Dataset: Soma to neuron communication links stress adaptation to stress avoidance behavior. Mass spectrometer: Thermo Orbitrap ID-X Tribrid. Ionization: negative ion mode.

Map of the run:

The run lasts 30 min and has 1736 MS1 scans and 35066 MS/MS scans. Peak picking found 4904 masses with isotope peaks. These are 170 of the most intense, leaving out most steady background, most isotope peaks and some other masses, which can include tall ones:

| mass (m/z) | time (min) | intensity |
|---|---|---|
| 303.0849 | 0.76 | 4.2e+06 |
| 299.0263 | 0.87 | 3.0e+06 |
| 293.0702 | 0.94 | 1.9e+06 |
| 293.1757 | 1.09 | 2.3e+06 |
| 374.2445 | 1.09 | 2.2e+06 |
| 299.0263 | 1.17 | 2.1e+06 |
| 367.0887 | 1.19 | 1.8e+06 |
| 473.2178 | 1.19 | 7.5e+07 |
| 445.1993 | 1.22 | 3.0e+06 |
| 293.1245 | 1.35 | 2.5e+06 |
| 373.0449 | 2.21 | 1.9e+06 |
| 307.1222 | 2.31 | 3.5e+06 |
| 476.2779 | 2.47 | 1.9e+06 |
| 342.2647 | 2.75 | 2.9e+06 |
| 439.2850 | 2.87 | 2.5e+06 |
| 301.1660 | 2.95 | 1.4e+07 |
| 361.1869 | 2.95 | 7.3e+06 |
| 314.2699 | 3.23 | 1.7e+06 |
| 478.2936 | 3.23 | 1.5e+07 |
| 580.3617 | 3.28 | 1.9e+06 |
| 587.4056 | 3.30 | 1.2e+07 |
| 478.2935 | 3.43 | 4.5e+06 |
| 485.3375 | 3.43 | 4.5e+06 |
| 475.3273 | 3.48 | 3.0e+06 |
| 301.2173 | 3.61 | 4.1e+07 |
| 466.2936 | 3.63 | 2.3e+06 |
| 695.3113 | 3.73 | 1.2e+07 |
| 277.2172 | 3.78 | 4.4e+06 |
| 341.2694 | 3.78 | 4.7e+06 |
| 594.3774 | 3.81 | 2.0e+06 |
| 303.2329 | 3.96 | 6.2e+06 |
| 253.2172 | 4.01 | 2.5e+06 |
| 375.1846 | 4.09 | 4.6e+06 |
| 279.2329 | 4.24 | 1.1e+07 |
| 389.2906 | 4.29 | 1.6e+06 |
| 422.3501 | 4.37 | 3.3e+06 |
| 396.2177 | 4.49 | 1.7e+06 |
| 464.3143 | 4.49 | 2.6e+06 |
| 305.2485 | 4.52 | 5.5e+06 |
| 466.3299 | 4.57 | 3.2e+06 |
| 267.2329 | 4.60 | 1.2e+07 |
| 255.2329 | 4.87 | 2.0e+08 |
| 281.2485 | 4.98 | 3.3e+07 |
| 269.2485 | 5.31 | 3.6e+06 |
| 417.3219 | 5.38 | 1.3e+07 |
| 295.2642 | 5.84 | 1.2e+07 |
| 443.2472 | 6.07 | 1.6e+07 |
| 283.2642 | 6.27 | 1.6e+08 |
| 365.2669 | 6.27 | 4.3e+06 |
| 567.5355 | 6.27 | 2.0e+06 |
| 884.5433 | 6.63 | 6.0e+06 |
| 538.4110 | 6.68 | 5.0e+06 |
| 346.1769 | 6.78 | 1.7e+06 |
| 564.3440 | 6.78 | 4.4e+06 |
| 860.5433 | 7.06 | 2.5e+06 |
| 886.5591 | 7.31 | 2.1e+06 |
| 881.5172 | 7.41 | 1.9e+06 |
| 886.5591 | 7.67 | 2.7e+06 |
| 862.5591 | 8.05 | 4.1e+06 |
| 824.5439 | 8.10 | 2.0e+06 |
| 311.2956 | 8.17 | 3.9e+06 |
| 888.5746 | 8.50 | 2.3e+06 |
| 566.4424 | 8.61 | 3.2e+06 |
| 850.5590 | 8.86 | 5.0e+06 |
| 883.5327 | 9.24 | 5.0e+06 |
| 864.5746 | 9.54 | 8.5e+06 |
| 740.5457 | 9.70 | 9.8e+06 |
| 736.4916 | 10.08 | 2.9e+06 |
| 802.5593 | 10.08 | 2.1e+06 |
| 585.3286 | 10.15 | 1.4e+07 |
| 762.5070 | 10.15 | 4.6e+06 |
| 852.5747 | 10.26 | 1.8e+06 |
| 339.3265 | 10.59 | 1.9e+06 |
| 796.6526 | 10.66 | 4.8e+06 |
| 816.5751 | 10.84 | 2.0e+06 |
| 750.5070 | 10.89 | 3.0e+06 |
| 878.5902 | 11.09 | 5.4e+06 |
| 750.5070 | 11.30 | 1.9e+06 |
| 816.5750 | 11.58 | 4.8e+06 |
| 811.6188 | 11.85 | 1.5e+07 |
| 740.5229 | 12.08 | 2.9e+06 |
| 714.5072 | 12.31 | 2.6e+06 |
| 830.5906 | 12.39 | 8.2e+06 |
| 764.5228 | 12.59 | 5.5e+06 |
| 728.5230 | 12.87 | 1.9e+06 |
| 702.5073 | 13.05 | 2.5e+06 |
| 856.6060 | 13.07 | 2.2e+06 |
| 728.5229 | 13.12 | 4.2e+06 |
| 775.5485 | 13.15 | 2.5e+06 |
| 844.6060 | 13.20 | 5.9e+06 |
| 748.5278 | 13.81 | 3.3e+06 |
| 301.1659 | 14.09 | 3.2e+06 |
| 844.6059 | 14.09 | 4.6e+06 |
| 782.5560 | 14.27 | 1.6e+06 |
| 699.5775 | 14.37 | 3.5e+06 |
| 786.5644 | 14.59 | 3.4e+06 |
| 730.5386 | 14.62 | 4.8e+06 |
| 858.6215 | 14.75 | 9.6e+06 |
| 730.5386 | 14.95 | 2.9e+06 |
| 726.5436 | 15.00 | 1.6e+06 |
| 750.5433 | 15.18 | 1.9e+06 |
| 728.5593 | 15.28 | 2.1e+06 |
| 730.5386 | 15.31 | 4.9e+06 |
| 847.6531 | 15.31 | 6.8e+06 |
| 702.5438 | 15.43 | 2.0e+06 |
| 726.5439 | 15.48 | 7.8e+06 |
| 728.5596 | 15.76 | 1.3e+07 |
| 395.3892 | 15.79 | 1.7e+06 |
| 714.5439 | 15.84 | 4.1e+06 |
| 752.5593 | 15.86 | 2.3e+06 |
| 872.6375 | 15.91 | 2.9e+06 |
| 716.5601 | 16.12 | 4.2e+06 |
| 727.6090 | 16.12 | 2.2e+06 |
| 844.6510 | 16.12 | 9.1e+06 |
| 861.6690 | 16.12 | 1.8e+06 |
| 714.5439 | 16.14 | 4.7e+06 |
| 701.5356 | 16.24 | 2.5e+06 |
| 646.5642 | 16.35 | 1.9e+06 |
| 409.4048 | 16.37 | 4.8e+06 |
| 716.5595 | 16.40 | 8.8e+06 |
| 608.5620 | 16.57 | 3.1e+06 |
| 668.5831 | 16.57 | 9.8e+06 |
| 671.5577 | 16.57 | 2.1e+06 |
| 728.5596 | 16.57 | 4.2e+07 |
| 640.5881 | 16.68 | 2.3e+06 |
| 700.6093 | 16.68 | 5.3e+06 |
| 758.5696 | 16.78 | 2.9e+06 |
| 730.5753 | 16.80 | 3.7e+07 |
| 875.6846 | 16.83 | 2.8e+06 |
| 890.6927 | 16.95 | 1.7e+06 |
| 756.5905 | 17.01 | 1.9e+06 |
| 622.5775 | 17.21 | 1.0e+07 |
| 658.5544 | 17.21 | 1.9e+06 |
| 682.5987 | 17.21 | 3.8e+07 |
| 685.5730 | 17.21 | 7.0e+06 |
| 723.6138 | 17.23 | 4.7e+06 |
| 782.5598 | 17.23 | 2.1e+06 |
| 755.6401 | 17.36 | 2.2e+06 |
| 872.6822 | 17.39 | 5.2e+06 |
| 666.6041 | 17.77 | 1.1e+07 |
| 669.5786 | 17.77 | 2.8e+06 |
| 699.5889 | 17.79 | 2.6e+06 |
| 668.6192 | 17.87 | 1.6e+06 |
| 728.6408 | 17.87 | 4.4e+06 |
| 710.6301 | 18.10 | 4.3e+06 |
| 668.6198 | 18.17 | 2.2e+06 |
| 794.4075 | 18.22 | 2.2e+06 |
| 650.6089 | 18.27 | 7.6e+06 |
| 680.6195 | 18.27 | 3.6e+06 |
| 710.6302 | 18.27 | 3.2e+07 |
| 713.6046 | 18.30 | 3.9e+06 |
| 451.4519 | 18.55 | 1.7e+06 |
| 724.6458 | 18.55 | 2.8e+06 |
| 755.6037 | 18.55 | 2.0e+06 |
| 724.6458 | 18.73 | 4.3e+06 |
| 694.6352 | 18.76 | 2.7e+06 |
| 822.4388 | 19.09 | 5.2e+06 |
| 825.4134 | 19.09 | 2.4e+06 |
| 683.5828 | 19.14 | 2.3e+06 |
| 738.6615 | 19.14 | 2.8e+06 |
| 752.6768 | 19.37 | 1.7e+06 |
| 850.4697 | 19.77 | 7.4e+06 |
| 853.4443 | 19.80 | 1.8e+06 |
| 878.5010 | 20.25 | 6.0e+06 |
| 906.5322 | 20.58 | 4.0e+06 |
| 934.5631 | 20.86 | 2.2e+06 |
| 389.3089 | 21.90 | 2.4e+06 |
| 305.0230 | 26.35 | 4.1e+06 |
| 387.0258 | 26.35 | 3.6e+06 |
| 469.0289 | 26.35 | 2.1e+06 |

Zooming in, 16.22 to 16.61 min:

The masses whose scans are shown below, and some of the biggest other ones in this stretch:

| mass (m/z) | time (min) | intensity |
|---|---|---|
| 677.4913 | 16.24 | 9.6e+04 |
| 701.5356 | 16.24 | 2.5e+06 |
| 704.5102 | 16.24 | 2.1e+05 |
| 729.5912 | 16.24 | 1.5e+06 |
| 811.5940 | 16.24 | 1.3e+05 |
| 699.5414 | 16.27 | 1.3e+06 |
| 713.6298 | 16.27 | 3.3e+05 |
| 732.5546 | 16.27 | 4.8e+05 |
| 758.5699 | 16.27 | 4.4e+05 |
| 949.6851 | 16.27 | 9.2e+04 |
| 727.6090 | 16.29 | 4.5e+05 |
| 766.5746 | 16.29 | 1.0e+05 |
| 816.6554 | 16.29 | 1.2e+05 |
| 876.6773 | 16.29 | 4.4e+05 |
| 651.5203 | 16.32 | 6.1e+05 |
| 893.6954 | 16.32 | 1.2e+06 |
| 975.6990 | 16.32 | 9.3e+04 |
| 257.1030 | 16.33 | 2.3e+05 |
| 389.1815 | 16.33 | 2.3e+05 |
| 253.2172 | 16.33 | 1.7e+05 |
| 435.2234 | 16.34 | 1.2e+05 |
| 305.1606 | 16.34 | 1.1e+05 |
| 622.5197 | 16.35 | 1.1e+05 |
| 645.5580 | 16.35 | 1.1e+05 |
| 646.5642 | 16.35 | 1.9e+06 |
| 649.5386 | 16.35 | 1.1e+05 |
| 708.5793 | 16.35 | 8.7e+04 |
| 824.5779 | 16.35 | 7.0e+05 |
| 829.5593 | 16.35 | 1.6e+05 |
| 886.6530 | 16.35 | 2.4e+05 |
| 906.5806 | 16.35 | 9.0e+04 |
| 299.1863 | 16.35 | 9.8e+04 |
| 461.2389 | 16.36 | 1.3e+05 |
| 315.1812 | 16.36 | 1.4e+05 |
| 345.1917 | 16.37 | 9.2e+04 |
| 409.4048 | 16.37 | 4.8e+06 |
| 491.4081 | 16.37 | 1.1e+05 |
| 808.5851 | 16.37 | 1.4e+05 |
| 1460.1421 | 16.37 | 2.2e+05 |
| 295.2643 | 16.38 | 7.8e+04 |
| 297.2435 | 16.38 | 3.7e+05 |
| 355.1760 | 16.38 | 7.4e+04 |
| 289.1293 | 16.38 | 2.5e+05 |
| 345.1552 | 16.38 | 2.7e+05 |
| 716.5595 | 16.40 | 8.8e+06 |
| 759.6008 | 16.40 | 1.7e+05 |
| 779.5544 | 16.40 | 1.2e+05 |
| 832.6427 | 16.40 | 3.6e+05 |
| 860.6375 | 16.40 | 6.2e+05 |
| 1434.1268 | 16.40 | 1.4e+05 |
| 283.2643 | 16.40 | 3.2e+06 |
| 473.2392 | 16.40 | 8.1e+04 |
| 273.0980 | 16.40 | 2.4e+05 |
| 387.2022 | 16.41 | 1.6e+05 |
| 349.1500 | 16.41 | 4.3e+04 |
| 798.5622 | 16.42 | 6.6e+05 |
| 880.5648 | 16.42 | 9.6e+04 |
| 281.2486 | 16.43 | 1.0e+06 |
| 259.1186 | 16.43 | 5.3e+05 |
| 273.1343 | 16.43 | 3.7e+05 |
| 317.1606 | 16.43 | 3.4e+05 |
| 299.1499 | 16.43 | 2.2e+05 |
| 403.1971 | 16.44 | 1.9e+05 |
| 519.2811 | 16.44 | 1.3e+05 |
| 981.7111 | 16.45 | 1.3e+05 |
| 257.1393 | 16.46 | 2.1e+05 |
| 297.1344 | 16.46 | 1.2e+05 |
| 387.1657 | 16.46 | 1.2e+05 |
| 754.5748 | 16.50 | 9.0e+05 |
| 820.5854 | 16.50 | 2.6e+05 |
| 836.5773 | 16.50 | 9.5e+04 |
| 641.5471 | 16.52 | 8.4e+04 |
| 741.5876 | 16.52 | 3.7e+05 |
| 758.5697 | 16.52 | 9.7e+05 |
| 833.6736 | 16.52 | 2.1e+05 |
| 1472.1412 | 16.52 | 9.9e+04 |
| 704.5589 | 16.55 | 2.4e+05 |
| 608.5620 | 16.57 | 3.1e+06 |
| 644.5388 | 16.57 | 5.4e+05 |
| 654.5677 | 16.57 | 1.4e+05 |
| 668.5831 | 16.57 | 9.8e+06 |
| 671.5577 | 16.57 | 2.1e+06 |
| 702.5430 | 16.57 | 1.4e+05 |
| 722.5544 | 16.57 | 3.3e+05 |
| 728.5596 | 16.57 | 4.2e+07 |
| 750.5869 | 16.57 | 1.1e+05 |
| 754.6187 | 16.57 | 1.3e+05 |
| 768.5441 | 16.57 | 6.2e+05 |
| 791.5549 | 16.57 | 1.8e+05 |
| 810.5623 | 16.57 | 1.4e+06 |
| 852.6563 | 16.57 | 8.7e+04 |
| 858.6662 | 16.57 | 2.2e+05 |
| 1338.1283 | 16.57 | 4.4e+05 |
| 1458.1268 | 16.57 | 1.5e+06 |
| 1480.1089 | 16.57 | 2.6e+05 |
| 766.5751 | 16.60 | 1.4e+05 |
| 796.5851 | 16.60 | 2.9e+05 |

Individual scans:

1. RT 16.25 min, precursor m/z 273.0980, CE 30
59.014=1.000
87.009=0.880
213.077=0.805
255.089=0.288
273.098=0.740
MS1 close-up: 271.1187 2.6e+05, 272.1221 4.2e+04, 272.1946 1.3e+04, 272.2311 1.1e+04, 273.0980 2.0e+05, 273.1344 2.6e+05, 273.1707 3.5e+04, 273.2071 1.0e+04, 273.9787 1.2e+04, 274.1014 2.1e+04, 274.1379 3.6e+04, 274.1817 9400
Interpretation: Composition C12H17O7-; not identified further.
Fragment ions:
- m/z 273.098 C12H17O7- precursor
- m/z 213.077 C10H13O5- (C2H4O2 lost)
- m/z 87.009 C3H3O3- (C9H14O4 lost)
- m/z 59.014 C2H3O2-

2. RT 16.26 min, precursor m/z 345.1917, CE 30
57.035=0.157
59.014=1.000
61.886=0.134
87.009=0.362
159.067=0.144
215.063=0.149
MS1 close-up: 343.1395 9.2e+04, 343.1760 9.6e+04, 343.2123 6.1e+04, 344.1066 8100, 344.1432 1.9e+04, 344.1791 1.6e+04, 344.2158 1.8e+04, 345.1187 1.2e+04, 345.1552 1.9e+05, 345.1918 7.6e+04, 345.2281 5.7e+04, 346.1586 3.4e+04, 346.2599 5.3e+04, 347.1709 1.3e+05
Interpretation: Composition C17H29O7-; not identified further.
Fragment ions:
- m/z 159.067 C7H11O4- (C10H18O3 lost)
- m/z 87.009 C3H3O3-
- m/z 59.014 C2H3O2-
- m/z 57.035 C3H5O-

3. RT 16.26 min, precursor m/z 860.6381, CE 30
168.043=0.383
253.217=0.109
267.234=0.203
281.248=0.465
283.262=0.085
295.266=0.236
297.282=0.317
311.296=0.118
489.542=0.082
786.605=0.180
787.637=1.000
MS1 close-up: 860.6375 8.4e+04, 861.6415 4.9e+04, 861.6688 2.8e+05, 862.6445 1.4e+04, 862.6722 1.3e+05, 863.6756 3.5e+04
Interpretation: phosphatidylcholine; PC 17:1_20:0; C45H88NO8P; [M+CH3COO]-.
Fragment ions:
- m/z 311.296 C20H39O2-
- m/z 281.248 C18H33O2-
- m/z 267.234 C17H31O2-
- m/z 253.217 C16H29O2-
- m/z 168.043 C4H11NO4P-

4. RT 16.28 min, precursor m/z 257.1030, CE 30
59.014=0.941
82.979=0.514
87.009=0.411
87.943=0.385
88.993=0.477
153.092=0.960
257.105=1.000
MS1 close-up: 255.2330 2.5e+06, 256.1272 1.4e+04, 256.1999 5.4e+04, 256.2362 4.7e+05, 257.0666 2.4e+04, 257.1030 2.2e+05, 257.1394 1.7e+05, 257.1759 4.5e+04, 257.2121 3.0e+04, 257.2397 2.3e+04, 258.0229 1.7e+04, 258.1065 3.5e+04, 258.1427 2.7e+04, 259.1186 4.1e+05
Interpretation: Composition C12H17O6-; not identified further.
Fragment ions:
- m/z 257.105 C12H17O6- precursor
- m/z 153.092 C9H13O2- (C3H4O4 lost)
- m/z 87.009 C3H3O3- (C9H14O3 lost)
- m/z 59.014 C2H3O2- (C10H14O4 lost)

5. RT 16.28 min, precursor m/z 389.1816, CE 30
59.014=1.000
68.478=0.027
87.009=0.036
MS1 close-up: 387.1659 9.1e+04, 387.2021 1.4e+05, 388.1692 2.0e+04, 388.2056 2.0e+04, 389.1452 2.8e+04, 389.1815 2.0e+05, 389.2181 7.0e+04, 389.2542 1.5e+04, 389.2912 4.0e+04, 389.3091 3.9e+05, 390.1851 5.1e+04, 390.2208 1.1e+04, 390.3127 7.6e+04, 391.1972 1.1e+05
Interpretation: Best ion formula, uncertain: C18H29O9-. The spectrum may be mixed.
Fragment ions:
- m/z 59.014 C2H3O2-

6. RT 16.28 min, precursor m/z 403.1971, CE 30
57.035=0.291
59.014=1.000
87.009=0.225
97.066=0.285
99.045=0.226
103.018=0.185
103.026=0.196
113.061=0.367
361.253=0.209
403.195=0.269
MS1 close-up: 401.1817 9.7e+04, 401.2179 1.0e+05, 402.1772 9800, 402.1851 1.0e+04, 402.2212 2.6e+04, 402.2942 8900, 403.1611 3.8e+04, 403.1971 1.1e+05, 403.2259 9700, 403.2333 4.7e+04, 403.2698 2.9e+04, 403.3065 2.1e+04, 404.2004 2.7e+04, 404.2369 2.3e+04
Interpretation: Composition C19H31O9-; not identified further.
Fragment ions:
- m/z 403.195 C19H31O9- precursor
- m/z 113.061 C6H9O2-
- m/z 99.045 C5H7O2-
- m/z 97.066 C6H9O-
- m/z 87.009 C3H3O3-
- m/z 59.014 C2H3O2-
- m/z 57.035 C3H5O-

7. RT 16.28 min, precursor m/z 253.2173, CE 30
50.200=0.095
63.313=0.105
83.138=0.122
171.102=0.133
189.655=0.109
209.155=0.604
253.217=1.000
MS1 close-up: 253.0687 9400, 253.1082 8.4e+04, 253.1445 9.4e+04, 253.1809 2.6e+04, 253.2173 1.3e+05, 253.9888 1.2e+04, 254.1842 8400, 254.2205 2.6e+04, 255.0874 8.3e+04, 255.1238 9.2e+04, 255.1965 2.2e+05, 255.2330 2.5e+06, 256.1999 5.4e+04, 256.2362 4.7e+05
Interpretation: Likely the lipid FA 16:1 (C16H30O2, [M-H]-). The spectrum may be mixed.
Fragment ions:
- m/z 253.217 C16H29O2- precursor
- m/z 209.155 C13H21O2- (C3H8 lost)

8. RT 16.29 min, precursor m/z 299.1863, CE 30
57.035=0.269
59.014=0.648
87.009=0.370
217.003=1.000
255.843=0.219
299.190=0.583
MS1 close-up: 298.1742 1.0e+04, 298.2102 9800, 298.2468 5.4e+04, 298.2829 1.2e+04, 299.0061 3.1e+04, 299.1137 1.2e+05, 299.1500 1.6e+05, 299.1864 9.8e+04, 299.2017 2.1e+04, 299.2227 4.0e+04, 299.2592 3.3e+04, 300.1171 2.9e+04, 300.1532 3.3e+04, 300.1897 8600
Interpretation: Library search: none. Formula: undetermined. The spectrum may be mixed.

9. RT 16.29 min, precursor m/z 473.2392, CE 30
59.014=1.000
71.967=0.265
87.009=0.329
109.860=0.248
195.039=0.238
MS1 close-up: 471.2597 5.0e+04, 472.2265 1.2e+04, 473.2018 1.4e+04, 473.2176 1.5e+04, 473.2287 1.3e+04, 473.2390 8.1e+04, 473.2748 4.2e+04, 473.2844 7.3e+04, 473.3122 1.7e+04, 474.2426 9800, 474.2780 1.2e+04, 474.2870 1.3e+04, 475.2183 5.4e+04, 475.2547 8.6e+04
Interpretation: Best ion formula, uncertain: C23H37O10-. This ion alone may not settle the call. The spectrum may be mixed.
Fragment ions:
- m/z 87.009 C3H3O3-
- m/z 59.014 C2H3O2-

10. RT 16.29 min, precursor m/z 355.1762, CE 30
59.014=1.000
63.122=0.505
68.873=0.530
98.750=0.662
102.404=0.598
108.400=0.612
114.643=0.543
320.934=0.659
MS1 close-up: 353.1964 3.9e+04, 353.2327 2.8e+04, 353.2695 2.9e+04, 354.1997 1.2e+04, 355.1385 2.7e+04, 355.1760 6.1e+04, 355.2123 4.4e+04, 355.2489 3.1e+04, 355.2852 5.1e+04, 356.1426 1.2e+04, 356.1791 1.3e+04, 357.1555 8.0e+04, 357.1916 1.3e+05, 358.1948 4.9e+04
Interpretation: Best ion formula, uncertain: C18H27O7-. This ion alone may not settle the call. Some main peaks are unassigned, so the spectrum may be mixed. The spectrum may be mixed.

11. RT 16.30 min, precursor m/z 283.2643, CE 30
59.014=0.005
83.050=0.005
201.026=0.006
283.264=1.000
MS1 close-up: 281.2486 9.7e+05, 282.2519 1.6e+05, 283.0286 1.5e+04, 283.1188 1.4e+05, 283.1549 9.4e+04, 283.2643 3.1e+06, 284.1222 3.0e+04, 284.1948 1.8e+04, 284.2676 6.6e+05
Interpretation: Composition C18H35O2-; not identified further. A better scan would help confirm this.
Fragment ions:
- m/z 283.264 C18H35O2- precursor
- m/z 83.050 C5H7O-
- m/z 59.014 C2H3O2-

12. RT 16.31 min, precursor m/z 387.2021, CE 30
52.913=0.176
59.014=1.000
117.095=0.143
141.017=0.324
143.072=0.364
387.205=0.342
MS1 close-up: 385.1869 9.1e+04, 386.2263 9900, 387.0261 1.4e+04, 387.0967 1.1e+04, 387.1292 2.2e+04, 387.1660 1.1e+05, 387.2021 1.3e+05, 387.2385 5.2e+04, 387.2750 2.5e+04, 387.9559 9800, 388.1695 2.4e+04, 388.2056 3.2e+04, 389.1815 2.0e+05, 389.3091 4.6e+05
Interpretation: Best ion formula, uncertain: C19H31O8-. The spectrum may be mixed.
Fragment ions:
- m/z 387.205 C19H31O8- precursor
- m/z 143.072 C7H11O3-
- m/z 59.014 C2H3O2-

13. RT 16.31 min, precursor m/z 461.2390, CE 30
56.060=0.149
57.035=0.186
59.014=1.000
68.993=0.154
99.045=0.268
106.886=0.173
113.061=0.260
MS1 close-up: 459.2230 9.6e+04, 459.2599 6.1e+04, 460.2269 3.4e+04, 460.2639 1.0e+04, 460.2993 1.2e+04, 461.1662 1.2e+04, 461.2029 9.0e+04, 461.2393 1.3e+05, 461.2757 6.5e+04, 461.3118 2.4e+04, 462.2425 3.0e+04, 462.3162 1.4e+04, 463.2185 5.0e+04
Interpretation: Best ion formula, uncertain: C22H37O10-. The spectrum may be mixed.
Fragment ions:
- m/z 113.061 C6H9O2-
- m/z 99.045 C5H7O2-
- m/z 59.014 C2H3O2-
- m/z 57.035 C3H5O-

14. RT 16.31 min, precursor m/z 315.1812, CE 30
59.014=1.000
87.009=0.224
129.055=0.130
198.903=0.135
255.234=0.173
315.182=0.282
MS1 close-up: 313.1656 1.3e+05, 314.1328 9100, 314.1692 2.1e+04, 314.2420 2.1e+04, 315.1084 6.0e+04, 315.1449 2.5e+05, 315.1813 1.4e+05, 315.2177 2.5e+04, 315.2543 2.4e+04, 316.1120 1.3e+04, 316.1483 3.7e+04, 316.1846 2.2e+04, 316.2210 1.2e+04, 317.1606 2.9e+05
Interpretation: Best ion formula, uncertain: C16H27O6-. The spectrum may be mixed.
Fragment ions:
- m/z 315.182 C16H27O6- precursor
- m/z 129.055 C6H9O3- (C10H18O3 lost)
- m/z 87.009 C3H3O3-
- m/z 59.014 C2H3O2-

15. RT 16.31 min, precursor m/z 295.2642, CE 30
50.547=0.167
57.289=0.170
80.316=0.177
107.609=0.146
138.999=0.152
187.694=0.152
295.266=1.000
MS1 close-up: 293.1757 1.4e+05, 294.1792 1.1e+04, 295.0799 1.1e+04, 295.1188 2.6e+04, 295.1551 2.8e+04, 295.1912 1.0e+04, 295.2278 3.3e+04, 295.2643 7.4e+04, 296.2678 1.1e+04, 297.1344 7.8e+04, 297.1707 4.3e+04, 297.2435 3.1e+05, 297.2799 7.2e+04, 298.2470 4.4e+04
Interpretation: Composition C19H35O2-; not identified further. May be an in-source fragment. The spectrum may be mixed.

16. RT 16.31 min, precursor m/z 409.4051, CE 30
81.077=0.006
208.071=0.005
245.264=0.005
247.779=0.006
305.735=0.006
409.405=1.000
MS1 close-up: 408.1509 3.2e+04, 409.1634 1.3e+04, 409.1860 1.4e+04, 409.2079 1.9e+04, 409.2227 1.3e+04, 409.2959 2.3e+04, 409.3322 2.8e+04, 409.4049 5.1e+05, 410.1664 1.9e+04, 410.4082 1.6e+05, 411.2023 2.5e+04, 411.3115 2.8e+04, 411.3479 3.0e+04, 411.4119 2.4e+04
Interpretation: Best ion formula, uncertain: C27H53O2-. A better scan would help confirm this.

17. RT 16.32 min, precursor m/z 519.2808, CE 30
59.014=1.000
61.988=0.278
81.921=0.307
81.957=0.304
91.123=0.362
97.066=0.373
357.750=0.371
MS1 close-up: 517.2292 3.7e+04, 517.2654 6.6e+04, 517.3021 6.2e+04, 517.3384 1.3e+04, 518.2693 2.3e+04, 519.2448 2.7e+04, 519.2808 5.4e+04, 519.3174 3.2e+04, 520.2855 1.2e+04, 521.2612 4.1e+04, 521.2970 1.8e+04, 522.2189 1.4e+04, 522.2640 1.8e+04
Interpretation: Best ion formula, uncertain: C25H43O11-. A better scan would help confirm this. Some main peaks are unassigned, so the spectrum may be mixed. The spectrum may be mixed.

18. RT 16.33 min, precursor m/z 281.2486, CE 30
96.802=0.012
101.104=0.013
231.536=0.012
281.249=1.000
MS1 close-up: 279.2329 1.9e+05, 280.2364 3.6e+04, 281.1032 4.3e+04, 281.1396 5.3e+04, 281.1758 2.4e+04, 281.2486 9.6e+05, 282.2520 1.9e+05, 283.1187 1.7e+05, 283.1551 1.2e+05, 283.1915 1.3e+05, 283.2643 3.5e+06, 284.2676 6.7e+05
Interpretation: Best ion formula, uncertain: C18H33O2-. A better scan would help confirm this.

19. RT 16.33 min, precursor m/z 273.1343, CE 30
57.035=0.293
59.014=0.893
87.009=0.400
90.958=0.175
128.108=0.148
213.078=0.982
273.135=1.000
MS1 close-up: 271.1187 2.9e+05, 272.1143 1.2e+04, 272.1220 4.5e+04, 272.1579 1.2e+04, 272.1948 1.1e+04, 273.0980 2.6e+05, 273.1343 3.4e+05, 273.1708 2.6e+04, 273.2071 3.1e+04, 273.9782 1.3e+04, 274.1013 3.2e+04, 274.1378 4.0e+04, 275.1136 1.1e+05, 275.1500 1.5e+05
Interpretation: Composition C13H21O6-; not identified further.
Fragment ions:
- m/z 273.135 C13H21O6- precursor
- m/z 87.009 C3H3O3- (C10H18O3 lost)
- m/z 59.014 C2H3O2-
- m/z 57.035 C3H5O-

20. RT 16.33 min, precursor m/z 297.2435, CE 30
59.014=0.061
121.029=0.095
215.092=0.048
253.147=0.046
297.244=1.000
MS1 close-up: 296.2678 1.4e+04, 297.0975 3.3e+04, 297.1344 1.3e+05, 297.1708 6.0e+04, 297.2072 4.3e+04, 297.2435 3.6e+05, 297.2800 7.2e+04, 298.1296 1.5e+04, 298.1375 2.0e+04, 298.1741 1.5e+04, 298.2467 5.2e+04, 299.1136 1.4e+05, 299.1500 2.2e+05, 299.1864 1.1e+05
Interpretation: Best ion formula, uncertain: C18H33O3-.

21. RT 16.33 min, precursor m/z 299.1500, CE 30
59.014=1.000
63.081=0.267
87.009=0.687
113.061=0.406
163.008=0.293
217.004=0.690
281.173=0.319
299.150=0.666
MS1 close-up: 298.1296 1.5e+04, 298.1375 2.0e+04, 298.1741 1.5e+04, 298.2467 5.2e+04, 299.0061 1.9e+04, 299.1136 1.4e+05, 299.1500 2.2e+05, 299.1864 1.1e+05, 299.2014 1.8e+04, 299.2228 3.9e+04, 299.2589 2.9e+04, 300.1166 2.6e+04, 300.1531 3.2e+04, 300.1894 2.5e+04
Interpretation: Best ion formula, uncertain: C15H23O6-. A better scan would help confirm this. The spectrum may be mixed.
Fragment ions:
- m/z 299.150 C15H23O6- precursor
- m/z 113.061 C6H9O2- (C9H14O4 lost)
- m/z 87.009 C3H3O3-
- m/z 59.014 C2H3O2-

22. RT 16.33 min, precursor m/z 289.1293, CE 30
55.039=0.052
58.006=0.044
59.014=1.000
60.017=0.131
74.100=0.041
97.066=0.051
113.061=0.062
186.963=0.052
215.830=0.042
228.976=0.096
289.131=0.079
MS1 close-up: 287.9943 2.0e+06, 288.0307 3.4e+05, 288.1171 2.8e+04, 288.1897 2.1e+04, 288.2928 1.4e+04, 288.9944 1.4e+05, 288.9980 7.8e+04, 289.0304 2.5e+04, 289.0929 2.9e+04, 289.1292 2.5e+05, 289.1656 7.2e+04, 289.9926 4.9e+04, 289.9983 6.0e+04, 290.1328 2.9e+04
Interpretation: Best ion formula, uncertain: C13H21O7-. The spectrum may be mixed.
Fragment ions:
- m/z 289.131 C13H21O7- precursor
- m/z 113.061 C6H9O2- (C7H12O5 lost)
- m/z 97.066 C6H9O- (C7H12O6 lost)
- m/z 59.014 C2H3O2-

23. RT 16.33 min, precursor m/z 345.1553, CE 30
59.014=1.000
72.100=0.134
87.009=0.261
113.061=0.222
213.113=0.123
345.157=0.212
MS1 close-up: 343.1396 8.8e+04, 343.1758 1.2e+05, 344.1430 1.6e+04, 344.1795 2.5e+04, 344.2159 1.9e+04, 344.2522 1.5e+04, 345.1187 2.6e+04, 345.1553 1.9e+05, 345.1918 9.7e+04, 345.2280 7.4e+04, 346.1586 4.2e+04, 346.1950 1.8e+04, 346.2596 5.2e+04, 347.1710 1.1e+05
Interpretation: Best ion formula, uncertain: C16H25O8-. The spectrum may be mixed.
Fragment ions:
- m/z 345.157 C16H25O8- precursor
- m/z 213.113 C11H17O4- (C5H8O4 lost)
- m/z 113.061 C6H9O2-
- m/z 87.009 C3H3O3-
- m/z 59.014 C2H3O2-

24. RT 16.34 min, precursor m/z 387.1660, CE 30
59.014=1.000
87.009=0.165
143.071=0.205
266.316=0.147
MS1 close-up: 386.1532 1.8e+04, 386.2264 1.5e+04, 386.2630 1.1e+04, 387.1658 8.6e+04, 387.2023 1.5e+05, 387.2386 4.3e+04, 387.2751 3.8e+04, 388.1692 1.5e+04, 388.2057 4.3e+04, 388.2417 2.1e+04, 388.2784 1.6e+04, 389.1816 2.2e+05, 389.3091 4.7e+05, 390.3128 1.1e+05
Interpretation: Best ion formula, uncertain: C18H27O9-. The spectrum may be mixed.
Fragment ions:
- m/z 143.071 C7H11O3-
- m/z 87.009 C3H3O3-
- m/z 59.014 C2H3O2-

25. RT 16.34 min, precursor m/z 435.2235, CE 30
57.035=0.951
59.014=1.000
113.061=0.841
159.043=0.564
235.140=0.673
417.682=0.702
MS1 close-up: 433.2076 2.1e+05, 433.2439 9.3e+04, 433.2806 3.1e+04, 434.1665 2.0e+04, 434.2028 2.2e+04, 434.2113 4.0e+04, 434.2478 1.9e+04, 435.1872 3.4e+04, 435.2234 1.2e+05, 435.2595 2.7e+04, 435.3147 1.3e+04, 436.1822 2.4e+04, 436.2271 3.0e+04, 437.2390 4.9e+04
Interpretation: Best ion formula, uncertain: C20H35O10-. A better scan would help confirm this.
Fragment ions:
- m/z 113.061 C6H9O2-
- m/z 59.014 C2H3O2-
- m/z 57.035 C3H5O-

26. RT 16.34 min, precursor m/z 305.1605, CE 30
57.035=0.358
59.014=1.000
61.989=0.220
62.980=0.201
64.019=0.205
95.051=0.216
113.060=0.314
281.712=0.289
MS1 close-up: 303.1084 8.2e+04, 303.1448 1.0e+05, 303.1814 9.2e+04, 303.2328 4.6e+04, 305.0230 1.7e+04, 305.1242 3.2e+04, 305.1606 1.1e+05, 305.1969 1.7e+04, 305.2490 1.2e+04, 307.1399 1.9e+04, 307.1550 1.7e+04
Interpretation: Best ion formula, uncertain: C14H25O7-. A better scan would help confirm this.
Fragment ions:
- m/z 113.060 C6H9O2- (C8H16O5 lost)
- m/z 59.014 C2H3O2-
- m/z 57.035 C3H5O-

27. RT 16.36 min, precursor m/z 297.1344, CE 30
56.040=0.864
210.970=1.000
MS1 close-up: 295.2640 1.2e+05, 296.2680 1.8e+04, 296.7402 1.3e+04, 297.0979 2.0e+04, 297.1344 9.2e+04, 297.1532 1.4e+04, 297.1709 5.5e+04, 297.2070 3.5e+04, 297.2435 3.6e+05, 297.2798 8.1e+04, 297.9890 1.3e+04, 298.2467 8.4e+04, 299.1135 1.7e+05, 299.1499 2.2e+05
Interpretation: Best ion formula, uncertain: C15H21O6-. A better scan would help confirm this. The spectrum may be mixed.

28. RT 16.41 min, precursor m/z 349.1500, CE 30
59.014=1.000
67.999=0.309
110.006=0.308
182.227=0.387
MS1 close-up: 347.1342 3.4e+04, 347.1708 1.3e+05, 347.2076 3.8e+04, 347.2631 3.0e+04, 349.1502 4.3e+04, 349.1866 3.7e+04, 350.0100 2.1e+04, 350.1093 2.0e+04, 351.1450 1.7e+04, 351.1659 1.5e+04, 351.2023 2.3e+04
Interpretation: Best ion formula, uncertain: C15H25O9-.

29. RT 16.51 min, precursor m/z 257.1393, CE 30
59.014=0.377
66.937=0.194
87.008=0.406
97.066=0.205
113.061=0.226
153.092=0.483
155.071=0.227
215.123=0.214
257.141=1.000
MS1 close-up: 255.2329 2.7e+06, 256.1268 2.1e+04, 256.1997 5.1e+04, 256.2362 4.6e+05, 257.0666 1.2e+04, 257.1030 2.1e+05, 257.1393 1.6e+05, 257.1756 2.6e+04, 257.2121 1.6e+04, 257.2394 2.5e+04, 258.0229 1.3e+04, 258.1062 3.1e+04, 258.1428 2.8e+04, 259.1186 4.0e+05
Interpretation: Composition C13H21O5-; not identified further.
Fragment ions:
- m/z 257.141 C13H21O5- precursor
- m/z 155.071 C8H11O3- (C5H10O2 lost)
- m/z 153.092 C9H13O2- (C4H8O3 lost)
- m/z 113.061 C6H9O2- (C7H12O3 lost)
- m/z 97.066 C6H9O- (C7H12O4 lost)
- m/z 87.008 C3H3O3- (C10H18O2 lost)
- m/z 59.014 C2H3O2- (C11H18O3 lost)

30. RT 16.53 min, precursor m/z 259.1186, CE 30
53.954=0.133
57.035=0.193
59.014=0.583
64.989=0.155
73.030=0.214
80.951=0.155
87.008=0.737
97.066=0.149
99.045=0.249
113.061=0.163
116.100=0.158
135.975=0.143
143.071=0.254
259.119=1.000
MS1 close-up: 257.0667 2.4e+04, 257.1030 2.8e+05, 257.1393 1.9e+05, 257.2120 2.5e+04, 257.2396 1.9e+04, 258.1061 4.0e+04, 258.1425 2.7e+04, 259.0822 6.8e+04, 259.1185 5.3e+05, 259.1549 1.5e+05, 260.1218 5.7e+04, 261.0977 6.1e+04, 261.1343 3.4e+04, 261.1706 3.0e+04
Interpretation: Composition C12H19O6-; not identified further.
Fragment ions:
- m/z 259.119 C12H19O6- precursor
- m/z 143.071 C7H11O3- (C5H8O3 lost)
- m/z 113.061 C6H9O2- (C6H10O4 lost)
- m/z 99.045 C5H7O2- (C7H12O4 lost)
- m/z 97.066 C6H9O- (C6H10O5 lost)
- m/z 87.008 C3H3O3- (C9H16O3 lost)
- m/z 73.030 C3H5O2- (C9H14O4 lost)
- m/z 59.014 C2H3O2-
- m/z 57.035 C3H5O-

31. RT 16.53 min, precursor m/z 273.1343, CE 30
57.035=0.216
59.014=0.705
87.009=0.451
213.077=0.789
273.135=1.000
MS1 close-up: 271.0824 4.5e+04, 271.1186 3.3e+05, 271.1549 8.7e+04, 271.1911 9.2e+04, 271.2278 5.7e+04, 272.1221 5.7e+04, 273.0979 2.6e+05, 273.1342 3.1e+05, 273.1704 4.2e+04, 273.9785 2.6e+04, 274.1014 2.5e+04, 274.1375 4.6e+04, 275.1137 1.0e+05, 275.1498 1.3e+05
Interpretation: Composition C13H21O6-; not identified further.
Fragment ions:
- m/z 273.135 C13H21O6- precursor
- m/z 213.077 C10H13O5- (C3H8O lost)
- m/z 87.009 C3H3O3- (C10H18O3 lost)
- m/z 59.014 C2H3O2-
- m/z 57.035 C3H5O-

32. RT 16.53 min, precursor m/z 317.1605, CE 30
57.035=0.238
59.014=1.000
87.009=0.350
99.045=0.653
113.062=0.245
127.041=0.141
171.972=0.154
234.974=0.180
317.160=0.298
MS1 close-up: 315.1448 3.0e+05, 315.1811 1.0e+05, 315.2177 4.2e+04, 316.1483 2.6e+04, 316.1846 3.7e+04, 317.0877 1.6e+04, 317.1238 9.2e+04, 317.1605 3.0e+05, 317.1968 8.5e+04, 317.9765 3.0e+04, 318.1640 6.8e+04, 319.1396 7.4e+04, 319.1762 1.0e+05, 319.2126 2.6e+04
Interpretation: Composition C15H25O7-; not identified further.
Fragment ions:
- m/z 317.160 C15H25O7- precursor
- m/z 127.041 C6H7O3- (C9H18O4 lost)
- m/z 99.045 C5H7O2-
- m/z 87.009 C3H3O3-
- m/z 59.014 C2H3O2-
- m/z 57.035 C3H5O-

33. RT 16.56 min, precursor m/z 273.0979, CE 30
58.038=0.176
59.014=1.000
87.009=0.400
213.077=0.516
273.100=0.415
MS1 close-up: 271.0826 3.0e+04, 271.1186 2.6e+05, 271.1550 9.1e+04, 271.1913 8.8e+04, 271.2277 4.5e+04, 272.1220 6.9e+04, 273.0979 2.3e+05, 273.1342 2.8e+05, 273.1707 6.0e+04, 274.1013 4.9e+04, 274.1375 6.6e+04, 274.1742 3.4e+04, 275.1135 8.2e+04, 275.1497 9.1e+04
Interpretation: Composition C12H17O7-; not identified further.
Fragment ions:
- m/z 273.100 C12H17O7- precursor
- m/z 213.077 C10H13O5- (C2H4O2 lost)
- m/z 87.009 C3H3O3- (C9H14O4 lost)
- m/z 59.014 C2H3O2-

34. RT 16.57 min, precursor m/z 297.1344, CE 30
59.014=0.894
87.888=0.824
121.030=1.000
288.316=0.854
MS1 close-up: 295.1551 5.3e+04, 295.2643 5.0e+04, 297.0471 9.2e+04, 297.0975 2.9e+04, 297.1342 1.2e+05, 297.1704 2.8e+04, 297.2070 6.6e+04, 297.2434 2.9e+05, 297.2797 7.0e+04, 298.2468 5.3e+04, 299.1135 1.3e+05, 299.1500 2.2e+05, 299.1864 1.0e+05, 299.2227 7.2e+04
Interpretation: Best ion formula, uncertain: C15H21O6-. The spectrum may be mixed.
Fragment ions:
- m/z 121.030 C7H5O2- (C8H16O4 lost)
- m/z 59.014 C2H3O2-

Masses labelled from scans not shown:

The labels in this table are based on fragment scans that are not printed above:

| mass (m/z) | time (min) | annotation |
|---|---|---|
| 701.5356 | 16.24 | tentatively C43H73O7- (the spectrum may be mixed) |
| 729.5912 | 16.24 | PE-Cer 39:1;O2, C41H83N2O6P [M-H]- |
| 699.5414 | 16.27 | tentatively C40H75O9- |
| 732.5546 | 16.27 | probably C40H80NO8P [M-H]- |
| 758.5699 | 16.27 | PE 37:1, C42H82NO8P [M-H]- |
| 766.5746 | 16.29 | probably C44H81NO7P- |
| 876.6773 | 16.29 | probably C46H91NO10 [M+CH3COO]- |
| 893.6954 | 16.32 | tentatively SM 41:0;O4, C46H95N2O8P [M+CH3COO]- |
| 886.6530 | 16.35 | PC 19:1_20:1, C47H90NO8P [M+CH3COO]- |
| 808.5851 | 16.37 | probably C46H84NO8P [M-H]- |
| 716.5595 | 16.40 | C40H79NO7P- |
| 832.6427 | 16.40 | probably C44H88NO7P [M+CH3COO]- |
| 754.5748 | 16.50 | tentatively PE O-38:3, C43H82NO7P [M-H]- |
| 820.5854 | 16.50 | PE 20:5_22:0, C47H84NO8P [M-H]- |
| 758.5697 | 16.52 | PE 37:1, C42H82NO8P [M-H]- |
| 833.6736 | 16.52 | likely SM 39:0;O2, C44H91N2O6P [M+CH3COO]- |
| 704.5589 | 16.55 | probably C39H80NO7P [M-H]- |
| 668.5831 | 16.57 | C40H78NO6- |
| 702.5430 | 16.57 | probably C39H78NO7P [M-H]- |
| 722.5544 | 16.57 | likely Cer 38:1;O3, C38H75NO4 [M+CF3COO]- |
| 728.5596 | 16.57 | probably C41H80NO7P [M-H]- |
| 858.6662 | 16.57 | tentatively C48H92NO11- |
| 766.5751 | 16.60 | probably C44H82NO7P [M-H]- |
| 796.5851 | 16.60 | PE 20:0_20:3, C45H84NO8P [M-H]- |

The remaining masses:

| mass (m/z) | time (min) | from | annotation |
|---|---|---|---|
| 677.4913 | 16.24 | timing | probably [M+Cl]- of the molecule that gives 701.5356 (tentatively C41H70O5) |
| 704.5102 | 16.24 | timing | probably [M+NO3]- of the molecule that gives 701.5356 (tentatively C41H70O5) |
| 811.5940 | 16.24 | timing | probably [M-H+CH3COONa]- of the molecule that gives 729.5912 (PE-Cer 39:1;O2) |
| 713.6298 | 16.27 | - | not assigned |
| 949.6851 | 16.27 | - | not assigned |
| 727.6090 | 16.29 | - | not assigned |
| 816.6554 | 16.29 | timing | probably [M-H]- of the molecule that gives 876.6773 (C46H91NO10) |
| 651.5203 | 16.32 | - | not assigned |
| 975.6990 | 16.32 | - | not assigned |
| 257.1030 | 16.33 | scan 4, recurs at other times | C12H17O6- (perhaps background, or a peak's tail) |
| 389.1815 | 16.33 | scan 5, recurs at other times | tentatively C18H29O9- (the spectrum may be mixed) (perhaps background, or a peak's tail) |
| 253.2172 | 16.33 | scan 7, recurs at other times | likely FA 16:1, C16H30O2 [M-H]- (the spectrum may be mixed) (perhaps background, or a peak's tail) |
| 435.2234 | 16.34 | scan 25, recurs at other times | tentatively C20H35O10- (perhaps background, or a peak's tail) |
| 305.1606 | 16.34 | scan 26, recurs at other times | tentatively C14H25O7- (perhaps background, or a peak's tail) |
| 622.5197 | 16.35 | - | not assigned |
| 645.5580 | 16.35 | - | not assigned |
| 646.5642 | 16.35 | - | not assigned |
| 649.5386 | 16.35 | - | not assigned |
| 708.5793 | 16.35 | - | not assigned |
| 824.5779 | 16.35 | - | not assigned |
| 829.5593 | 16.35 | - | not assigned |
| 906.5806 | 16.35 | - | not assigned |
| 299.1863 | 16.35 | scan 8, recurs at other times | not assigned (perhaps background, or a peak's tail) |
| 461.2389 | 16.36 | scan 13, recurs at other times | tentatively C22H37O10- (the spectrum may be mixed) (perhaps background, or a peak's tail) |
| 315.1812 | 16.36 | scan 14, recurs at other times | tentatively C16H27O6- (the spectrum may be mixed) (perhaps background, or a peak's tail) |
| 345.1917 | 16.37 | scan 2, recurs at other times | C17H29O7- (perhaps background, or a peak's tail) |
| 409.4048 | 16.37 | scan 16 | tentatively C27H53O2- |
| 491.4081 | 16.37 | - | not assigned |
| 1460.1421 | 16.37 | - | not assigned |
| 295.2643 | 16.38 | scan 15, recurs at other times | probably C19H35O2- (the spectrum may be mixed) (perhaps background, or a peak's tail) |
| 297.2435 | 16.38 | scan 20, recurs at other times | tentatively C18H33O3- (perhaps background, or a peak's tail) |
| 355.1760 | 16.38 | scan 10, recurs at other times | tentatively C18H27O7- (the spectrum may be mixed) (perhaps background, or a peak's tail) |
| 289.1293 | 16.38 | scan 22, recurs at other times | tentatively C13H21O7- (the spectrum may be mixed) (perhaps background, or a peak's tail) |
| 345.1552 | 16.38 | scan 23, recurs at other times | tentatively C16H25O8- (the spectrum may be mixed) (perhaps background, or a peak's tail) |
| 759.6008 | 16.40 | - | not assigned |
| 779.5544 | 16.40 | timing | probably [M+NO3]- of the molecule that gives 716.5595 (C40H80NO7P) |
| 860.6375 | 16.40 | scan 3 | PC 17:1_20:0, C45H88NO8P [M+CH3COO]- |
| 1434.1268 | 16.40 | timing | probably [2M-H]- of the molecule that gives 716.5595 (C40H80NO7P) |
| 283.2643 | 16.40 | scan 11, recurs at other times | probably C18H35O2- (perhaps background, or a peak's tail) |
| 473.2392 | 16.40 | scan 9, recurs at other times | tentatively C23H37O10- (the spectrum may be mixed) (perhaps background, or a peak's tail) |
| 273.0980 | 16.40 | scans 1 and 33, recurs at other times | C12H17O7- (perhaps background, or a peak's tail) |
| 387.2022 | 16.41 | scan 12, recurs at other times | tentatively C19H31O8- (the spectrum may be mixed) (perhaps background, or a peak's tail) |
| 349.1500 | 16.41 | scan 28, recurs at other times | tentatively C15H25O9- (perhaps background, or a peak's tail) |
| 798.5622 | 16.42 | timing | probably [M-H+CH3COONa]- of the molecule that gives 716.5595 (C40H80NO7P) |
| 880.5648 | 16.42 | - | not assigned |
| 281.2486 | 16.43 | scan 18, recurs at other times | tentatively C18H33O2- (perhaps background, or a peak's tail) |
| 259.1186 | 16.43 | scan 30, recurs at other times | C12H19O6- (perhaps background, or a peak's tail) |
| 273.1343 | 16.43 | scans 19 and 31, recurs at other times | C13H21O6- (perhaps background, or a peak's tail) |
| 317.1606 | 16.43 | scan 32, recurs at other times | C15H25O7- (perhaps background, or a peak's tail) |
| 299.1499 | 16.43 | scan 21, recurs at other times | tentatively C15H23O6- (the spectrum may be mixed) (perhaps background, or a peak's tail) |
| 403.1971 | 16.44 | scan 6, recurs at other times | C19H31O9- (perhaps background, or a peak's tail) |
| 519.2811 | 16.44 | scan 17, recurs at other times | tentatively C25H43O11- (the spectrum may be mixed) (perhaps background, or a peak's tail) |
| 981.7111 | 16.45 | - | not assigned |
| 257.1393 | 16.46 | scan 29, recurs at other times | C13H21O5- (perhaps background, or a peak's tail) |
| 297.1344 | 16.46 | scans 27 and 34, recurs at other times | tentatively C15H21O6- (the spectrum may be mixed) (perhaps background, or a peak's tail) |
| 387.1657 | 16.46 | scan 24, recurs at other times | tentatively C18H27O9- (the spectrum may be mixed) (perhaps background, or a peak's tail) |
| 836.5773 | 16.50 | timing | probably [M-H+CH3COONa]- of the molecule that gives 754.5748 (tentatively PE O-38:3) |
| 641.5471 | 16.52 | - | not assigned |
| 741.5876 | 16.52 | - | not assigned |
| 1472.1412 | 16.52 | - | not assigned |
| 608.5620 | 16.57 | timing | probably [M-H]- of the molecule that gives 722.5544 (likely Cer 38:1;O3) |
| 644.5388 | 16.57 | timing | probably [M+Cl]- of the molecule that gives 722.5544 (likely Cer 38:1;O3) |
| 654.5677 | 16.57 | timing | probably [M+HCOO]- of the molecule that gives 722.5544 (likely Cer 38:1;O3) |
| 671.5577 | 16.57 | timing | probably [M+NO3]- of the molecule that gives 722.5544 (likely Cer 38:1;O3) |
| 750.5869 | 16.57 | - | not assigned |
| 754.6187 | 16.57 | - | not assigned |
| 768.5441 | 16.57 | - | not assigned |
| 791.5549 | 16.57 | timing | probably [M+NO3]- of the molecule that gives 728.5596 (C41H80NO7P) |
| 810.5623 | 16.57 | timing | probably [M-H+CH3COONa]- of the molecule that gives 728.5596 (C41H80NO7P) |
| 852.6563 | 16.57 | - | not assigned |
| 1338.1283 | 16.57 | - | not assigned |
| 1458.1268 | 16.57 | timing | probably [2M-H]- of the molecule that gives 728.5596 (C41H80NO7P) |
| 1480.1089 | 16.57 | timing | probably [2M+Na-2H]- of the molecule that gives 728.5596 (C41H80NO7P) |

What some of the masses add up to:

- At 16.24 min, 2 masses probably come from one molecule, PE-Cer 39:1;O2 (C41H83N2O6P): 729.5912 [M-H]- and 811.5940 [M-H+CH3COONa]-.
- At 16.24 min, 3 masses probably come from one molecule, C41H70O5: 701.5356 [M+CH3COO]-, 677.4913 [M+Cl]- and 704.5102 [M+NO3]-.
- At 16.29 min, 2 masses probably come from one molecule, C46H91NO10: 876.6773 [M+CH3COO]- and 816.6554 [M-H]-.
- At 16.40 min, 4 masses probably come from one molecule, C40H80NO7P: 716.5595 [M-H]-, 779.5544 [M+NO3]-, 798.5622 [M-H+CH3COONa]- and 1434.1268 [2M-H]-.
- At 16.50 min, 2 masses probably come from one molecule, tentatively PE O-38:3 (C43H82NO7P): 754.5748 [M-H]- and 836.5773 [M-H+CH3COONa]-.
- At 16.57 min, 5 masses probably come from one molecule, likely Cer 38:1;O3 (C38H75NO4): 722.5544 [M+CF3COO]-, 608.5620 [M-H]-, 654.5677 [M+HCOO]-, 644.5388 [M+Cl]- and 671.5577 [M+NO3]-.
- At 16.57 min, 5 masses probably come from one molecule, C41H80NO7P: 728.5596 [M-H]-, 791.5549 [M+NO3]-, 810.5623 [M-H+CH3COONa]-, 1458.1268 [2M-H]- and 1480.1089 [2M+Na-2H]-.